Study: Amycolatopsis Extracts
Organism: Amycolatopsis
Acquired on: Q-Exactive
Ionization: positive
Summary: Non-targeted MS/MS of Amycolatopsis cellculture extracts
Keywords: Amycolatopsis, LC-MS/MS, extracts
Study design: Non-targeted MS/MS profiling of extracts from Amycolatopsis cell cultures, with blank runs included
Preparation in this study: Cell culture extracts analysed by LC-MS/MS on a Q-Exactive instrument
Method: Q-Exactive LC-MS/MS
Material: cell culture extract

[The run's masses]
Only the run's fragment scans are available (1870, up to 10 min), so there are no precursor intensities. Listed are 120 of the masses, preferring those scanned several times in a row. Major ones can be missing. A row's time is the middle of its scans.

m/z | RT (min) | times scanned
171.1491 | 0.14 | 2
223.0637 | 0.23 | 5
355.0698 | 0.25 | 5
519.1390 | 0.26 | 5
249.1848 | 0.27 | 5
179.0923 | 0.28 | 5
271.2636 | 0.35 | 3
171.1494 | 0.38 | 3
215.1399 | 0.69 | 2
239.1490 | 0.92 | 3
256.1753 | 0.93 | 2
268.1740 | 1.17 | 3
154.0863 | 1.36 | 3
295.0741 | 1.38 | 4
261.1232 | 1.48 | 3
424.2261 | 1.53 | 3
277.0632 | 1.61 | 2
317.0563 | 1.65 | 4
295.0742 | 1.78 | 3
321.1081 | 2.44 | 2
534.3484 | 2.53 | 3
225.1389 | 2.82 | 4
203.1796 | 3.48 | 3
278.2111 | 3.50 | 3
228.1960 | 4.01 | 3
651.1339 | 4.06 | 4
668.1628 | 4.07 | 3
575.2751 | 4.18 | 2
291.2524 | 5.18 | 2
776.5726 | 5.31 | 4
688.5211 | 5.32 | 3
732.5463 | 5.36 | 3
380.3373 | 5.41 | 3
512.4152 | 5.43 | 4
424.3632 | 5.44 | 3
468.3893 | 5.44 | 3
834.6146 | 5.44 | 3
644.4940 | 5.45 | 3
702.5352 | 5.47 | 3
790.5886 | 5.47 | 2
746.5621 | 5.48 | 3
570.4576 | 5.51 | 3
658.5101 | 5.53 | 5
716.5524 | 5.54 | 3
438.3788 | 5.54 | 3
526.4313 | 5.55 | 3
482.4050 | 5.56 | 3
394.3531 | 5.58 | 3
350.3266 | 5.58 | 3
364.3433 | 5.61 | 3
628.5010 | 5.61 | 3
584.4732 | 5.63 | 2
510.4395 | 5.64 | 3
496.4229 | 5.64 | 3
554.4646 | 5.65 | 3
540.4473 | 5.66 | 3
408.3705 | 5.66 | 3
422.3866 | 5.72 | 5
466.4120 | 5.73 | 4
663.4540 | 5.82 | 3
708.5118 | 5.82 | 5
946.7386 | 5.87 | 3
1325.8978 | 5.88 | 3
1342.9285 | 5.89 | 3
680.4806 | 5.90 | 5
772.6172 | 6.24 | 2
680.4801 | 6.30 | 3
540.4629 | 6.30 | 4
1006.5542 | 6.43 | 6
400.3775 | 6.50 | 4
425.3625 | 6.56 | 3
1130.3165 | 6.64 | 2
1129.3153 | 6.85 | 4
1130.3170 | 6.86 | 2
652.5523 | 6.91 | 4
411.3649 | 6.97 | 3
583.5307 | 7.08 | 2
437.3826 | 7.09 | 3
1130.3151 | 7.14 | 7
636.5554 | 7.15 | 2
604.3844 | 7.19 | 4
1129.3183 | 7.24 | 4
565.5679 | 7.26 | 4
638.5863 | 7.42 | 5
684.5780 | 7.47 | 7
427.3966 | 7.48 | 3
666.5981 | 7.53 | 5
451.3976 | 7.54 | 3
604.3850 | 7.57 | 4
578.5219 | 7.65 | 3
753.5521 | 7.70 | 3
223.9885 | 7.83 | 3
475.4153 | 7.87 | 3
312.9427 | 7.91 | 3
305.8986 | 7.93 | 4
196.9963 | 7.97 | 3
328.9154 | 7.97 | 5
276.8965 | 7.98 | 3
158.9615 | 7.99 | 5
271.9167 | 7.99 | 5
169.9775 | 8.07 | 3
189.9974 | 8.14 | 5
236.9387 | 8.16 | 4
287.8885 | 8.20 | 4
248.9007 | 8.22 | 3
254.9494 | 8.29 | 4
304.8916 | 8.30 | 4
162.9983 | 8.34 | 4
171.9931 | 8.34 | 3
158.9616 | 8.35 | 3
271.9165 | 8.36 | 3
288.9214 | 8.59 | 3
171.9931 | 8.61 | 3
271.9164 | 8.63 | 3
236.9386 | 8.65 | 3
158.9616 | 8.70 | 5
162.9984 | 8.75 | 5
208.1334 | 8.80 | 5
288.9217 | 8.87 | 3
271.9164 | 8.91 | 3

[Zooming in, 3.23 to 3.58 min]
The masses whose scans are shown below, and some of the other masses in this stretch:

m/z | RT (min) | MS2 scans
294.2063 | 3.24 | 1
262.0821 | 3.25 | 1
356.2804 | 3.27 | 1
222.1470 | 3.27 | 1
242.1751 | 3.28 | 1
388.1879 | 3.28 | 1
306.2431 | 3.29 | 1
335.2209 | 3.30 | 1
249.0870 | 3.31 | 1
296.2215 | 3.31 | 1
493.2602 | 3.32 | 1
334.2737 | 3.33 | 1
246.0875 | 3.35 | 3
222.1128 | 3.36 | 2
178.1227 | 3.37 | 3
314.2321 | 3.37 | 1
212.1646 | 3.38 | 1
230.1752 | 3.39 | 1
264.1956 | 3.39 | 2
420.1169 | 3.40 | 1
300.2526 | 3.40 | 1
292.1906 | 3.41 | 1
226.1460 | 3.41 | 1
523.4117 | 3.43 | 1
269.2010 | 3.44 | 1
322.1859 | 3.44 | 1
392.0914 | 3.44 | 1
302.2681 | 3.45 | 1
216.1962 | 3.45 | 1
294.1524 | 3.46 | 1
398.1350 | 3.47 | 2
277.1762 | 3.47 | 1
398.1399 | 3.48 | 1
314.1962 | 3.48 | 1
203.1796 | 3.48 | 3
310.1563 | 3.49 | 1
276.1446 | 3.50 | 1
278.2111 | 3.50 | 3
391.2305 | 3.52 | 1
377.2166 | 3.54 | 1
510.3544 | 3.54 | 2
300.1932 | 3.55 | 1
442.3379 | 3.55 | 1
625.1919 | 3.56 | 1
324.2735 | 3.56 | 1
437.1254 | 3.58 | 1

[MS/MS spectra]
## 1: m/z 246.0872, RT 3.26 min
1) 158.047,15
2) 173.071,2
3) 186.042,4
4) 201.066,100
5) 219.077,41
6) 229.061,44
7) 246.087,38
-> Level 2: Dipyrimicin B | C12H11N3O3 | [M+H]+ | COc1cc(C(N)=O)nc(-c2ccccn2)c1O. Belongs to Organoheterocyclic compounds > Pyridines and derivatives.

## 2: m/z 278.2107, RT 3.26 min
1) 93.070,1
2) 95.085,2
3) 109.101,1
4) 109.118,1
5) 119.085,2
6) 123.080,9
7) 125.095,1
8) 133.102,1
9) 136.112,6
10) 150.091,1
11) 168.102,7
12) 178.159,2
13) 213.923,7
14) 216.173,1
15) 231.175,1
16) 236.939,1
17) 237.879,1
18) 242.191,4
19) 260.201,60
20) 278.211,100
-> Tentative composition C17H28NO2+.

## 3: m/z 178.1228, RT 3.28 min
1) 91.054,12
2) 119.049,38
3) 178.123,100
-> The ion is C11H16NO+.
Possible structures for C11H16NO [M]+ (probability): trimethyl(phenacyl)azanium, C[N+](C)(C)CC(=O)c1ccccc1, p=28%; (2-formylphenyl)methyl-trimethylazanium, C[N+](C)(C)Cc1ccccc1C=O, p=18%; [(E)-2-(4-hydroxyphenyl)ethenyl]-trimethylazanium, C[N+](C)(C)C=Cc1ccc(O)cc1, p=13%; trimethyl-(4-methylbenzoyl)azanium, Cc1ccc(C(=O)[N+](C)(C)C)cc1, p=5%; none of these, p=36%

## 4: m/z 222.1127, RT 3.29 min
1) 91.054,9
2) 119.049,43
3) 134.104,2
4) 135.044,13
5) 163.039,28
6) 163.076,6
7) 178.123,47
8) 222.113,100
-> The ion is C12H16NO3+.

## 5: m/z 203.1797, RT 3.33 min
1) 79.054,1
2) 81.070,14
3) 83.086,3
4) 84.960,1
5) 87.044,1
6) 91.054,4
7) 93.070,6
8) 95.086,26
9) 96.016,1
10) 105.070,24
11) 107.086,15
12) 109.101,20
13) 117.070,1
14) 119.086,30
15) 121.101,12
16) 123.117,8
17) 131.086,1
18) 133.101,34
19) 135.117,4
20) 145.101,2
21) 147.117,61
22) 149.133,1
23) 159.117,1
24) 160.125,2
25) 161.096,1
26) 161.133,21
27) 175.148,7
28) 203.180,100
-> The ion is C15H23+.

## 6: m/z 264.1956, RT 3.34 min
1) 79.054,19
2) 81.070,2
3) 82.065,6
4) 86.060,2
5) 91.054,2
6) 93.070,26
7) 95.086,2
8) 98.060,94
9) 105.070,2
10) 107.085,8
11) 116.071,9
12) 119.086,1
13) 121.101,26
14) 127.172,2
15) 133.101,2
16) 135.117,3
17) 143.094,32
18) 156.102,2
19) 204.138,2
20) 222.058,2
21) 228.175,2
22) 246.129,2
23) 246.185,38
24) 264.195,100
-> The ion is C16H26NO2+.

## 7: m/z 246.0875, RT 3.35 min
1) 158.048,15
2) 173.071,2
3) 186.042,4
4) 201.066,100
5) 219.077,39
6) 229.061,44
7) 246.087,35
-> [M+H]+ of Dipyrimicin B (C12H11N3O3); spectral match. COc1cc(C(N)=O)nc(-c2ccccn2)c1O. Compound class: Organoheterocyclic compounds / Pyridines and derivatives.

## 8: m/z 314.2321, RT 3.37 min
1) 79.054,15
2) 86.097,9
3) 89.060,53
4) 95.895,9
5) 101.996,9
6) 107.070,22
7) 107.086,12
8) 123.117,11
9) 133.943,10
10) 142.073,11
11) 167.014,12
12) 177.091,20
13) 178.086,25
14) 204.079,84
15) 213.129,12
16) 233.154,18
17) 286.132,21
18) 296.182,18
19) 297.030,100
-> Tentative composition C17H32NO4+. Another ion of the same compound would help confirm this.

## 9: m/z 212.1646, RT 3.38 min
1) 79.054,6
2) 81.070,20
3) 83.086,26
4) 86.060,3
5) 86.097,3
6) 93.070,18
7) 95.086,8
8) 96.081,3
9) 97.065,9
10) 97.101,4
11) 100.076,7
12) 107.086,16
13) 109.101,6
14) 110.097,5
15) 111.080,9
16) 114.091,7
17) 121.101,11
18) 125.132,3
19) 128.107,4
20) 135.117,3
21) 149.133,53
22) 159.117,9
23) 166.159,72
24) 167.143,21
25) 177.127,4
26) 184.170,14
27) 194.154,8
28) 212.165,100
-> The ion is C12H22NO2+.

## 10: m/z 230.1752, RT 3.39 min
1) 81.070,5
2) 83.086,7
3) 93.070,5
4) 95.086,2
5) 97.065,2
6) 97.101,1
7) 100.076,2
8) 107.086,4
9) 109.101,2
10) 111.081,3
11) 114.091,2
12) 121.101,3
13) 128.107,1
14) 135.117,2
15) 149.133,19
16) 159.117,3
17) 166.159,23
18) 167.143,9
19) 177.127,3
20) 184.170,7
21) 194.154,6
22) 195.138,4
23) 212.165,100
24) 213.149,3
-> Ion C12H24NO3+, likely [M+H]+ of C12H23NO3; structure open. Likely class: Fatty Acyls.
Possible structures for C12H23NO3 [M+H]+ (probability): 12-amino-12-oxododecanoic acid, NC(=O)CCCCCCCCCCC(=O)O (in silico), p=21%; none of these, p=79%

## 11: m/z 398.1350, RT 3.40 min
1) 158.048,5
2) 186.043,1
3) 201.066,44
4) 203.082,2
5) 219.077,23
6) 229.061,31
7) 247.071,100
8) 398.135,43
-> Ion C20H20N3O6+, likely [M+H]+ of C20H19N3O6; structure open.

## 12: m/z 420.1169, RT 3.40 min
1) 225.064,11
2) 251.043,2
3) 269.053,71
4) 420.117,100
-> Appears at about the same time as scan 11, and the two masses fit one molecule, C20H19N3O6, as [M+H]+ there and [M+Na]+ here. The ion is then C20H19N3NaO6+.

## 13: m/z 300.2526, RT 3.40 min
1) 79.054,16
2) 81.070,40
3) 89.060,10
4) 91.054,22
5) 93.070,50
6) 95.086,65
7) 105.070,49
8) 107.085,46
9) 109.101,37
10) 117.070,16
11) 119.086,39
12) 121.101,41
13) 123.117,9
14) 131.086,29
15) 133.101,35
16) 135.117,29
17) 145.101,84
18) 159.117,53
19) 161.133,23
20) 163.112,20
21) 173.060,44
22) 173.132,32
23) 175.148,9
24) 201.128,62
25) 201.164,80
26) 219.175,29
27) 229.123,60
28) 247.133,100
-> Fragments with one fitting formula: 109.101 C8H13+, 95.086 C7H11+, 93.070 C7H9+, 91.054 C7H7+, 81.070 C6H9+. No formula scored well. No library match.

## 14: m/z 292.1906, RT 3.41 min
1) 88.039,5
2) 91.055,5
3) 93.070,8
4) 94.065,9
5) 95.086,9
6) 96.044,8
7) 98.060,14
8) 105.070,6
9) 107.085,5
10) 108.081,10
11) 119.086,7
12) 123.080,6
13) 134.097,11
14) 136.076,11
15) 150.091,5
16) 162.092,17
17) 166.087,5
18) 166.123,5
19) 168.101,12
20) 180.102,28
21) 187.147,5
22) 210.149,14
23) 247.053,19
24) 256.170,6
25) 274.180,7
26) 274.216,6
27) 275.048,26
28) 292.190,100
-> Neutral losses: H2O to 274.180, 2 H2O to 256.170. Ion C17H26NO3+, likely [M+H]+ of C17H25NO3; structure open.
Possible structures for C17H25NO3 [M+H]+ (probability): Cyclizidine, CC(C=CC1CC1)=CC1C(O)C(C)(O)C2C3OC3CCN12, p=8%; none of these, p=92%

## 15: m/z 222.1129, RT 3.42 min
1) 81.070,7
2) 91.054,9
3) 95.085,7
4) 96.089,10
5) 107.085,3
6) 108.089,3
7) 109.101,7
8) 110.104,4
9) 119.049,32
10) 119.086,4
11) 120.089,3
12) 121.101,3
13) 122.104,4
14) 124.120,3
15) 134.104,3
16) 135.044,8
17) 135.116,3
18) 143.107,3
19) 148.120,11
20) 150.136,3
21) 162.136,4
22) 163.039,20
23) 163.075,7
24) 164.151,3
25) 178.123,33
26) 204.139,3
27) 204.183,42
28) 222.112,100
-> Neutral losses: CO2 to 178.123, C3H9N to 163.039. Tentative composition C12H16NO3+.

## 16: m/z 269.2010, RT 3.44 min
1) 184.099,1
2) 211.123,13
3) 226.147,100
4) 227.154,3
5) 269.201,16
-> Ion C18H25N2+, likely [M+H]+ of C18H24N2; structure open.
Possible structures for C18H24N2 [M+H]+ (probability): 4-N-phenyl-1-N,4-N-di(propan-2-yl)benzene-1,4-diamine, CC(C)Nc1ccc(N(c2ccccc2)C(C)C)cc1, p=20%; N-propan-2-yl-4-[4-(propan-2-ylamino)phenyl]aniline, CC(C)Nc1ccc(-c2ccc(NC(C)C)cc2)cc1, p=3%; none of these, p=77%

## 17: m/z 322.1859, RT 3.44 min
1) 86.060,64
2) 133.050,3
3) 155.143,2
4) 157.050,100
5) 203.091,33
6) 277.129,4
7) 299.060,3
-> The ion is C14H28NO7+.

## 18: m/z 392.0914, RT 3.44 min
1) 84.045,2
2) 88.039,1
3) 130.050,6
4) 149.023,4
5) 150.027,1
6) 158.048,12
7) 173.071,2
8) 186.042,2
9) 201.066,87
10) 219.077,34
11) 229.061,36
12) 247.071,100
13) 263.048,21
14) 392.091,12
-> Neutral losses: C5H7NO3 to 263.048. Ion C17H18N3O6S+, likely [M+H]+ of C17H17N3O6S; structure open. Likely class: Carboxylic acids and derivatives.
Possible structures for C17H17N3O6S [M+H]+ (probability): COc1cc(C(=O)SCC(NC(C)=O)C(=O)O)nc(-c2ccccn2)c1O (in silico), p=14%; none of these, p=86%

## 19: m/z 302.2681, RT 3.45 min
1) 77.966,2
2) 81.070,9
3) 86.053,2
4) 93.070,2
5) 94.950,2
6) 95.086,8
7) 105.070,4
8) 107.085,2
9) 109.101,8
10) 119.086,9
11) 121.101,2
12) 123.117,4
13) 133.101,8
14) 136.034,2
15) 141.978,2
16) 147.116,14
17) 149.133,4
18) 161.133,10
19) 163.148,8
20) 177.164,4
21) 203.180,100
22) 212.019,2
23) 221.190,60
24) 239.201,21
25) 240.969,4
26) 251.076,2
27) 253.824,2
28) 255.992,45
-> Tentative composition C17H36NO3+.

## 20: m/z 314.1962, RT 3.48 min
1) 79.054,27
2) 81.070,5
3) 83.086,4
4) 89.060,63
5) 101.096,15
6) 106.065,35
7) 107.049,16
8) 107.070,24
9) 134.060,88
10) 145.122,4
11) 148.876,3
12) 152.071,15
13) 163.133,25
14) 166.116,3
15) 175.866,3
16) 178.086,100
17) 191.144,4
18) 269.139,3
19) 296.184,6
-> Fragments with one fitting formula: 163.133 C8H19O3+, 107.070 C4H11O3+, 106.065 C7H8N+, 89.060 C4H9O2+, 79.054 C6H7+. Ranked ion formulas (unconfirmed): C16H28NO5+ 0.88. If right, neutral C16H27NO5, [M+H]+. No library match.

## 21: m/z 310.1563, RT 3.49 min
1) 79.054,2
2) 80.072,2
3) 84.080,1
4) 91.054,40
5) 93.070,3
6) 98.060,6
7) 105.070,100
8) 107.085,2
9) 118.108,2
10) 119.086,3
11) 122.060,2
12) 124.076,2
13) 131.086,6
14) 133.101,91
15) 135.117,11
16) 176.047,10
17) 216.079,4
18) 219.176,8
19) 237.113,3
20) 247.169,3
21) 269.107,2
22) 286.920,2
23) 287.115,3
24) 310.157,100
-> Fragments with one fitting formula: 135.117 C10H15+, 133.101 C10H13+, 131.086 C10H11+, 105.070 C8H9+, 91.054 C7H7+. Ranked ion formulas (unconfirmed): C17H25ClNO2+ 0.10. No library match.

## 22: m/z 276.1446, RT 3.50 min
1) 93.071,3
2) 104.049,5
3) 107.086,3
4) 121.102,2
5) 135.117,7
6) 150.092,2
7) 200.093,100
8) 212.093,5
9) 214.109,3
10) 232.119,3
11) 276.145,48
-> Tentative composition C12H22NO6+. Another ion of the same compound would help confirm this.

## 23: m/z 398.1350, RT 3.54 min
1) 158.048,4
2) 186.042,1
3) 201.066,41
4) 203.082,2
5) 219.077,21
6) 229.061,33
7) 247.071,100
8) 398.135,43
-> Ion C20H20N3O6+, likely [M+H]+ of C20H19N3O6; structure open.

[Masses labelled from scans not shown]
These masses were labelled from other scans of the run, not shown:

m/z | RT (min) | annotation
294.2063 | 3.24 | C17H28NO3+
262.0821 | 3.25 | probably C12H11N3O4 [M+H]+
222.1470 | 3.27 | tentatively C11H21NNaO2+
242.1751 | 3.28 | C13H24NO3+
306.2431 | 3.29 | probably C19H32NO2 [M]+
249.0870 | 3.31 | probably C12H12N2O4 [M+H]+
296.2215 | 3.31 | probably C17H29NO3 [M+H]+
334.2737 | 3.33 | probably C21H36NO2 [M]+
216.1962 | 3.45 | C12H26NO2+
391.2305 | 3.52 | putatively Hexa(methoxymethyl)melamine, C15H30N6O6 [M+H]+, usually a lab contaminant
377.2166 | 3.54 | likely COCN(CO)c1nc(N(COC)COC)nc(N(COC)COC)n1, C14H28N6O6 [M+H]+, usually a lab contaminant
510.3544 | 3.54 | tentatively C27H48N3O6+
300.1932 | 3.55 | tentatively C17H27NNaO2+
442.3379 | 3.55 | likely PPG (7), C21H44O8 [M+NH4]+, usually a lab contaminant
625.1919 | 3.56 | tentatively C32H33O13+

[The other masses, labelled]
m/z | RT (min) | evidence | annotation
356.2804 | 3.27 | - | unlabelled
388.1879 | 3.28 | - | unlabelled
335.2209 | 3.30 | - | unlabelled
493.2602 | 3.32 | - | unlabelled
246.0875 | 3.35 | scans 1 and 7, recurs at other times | putatively Dipyrimicin B, C12H11N3O3 [M+H]+ (perhaps background, or a peak's tail)
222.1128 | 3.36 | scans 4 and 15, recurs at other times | C12H16NO3+ (perhaps background, or a peak's tail)
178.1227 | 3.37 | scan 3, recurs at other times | C11H16NO+ (perhaps background, or a peak's tail)
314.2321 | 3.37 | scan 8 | tentatively C17H32NO4+
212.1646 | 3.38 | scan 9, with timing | probably [M+H-H2O]+ of the molecule that gives 230.1752 (C12H23NO3)
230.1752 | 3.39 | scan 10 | probably C12H23NO3 [M+H]+
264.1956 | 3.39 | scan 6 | C16H26NO2+
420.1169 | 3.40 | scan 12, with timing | probably [M+Na]+ of the molecule that gives 398.1350 (C20H19N3O6)
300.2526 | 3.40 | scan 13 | unlabelled
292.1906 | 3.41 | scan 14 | probably C17H25NO3 [M+H]+
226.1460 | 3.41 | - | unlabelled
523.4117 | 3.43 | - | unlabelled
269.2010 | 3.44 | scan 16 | probably C18H24N2 [M+H]+
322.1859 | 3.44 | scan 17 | C14H28NO7+
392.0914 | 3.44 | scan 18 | probably C17H17N3O6S [M+H]+
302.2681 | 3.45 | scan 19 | tentatively C17H36NO3+
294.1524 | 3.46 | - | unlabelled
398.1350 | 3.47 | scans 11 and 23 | probably C20H19N3O6 [M+H]+
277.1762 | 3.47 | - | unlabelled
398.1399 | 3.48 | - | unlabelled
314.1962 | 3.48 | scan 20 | unlabelled
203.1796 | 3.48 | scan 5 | C15H23+
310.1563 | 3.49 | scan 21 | unlabelled
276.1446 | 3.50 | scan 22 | tentatively C12H22NO6+
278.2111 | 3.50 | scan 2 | tentatively C17H28NO2+
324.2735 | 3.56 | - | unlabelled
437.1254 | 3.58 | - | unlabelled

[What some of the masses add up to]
- At 3.39 min, 2 masses probably come from one molecule, C12H23NO3: 230.1752 [M+H]+ and 212.1646 [M+H-H2O]+.
- At 3.47 min, 2 masses probably come from one molecule, C20H19N3O6: 398.1350 [M+H]+ and 420.1169 [M+Na]+.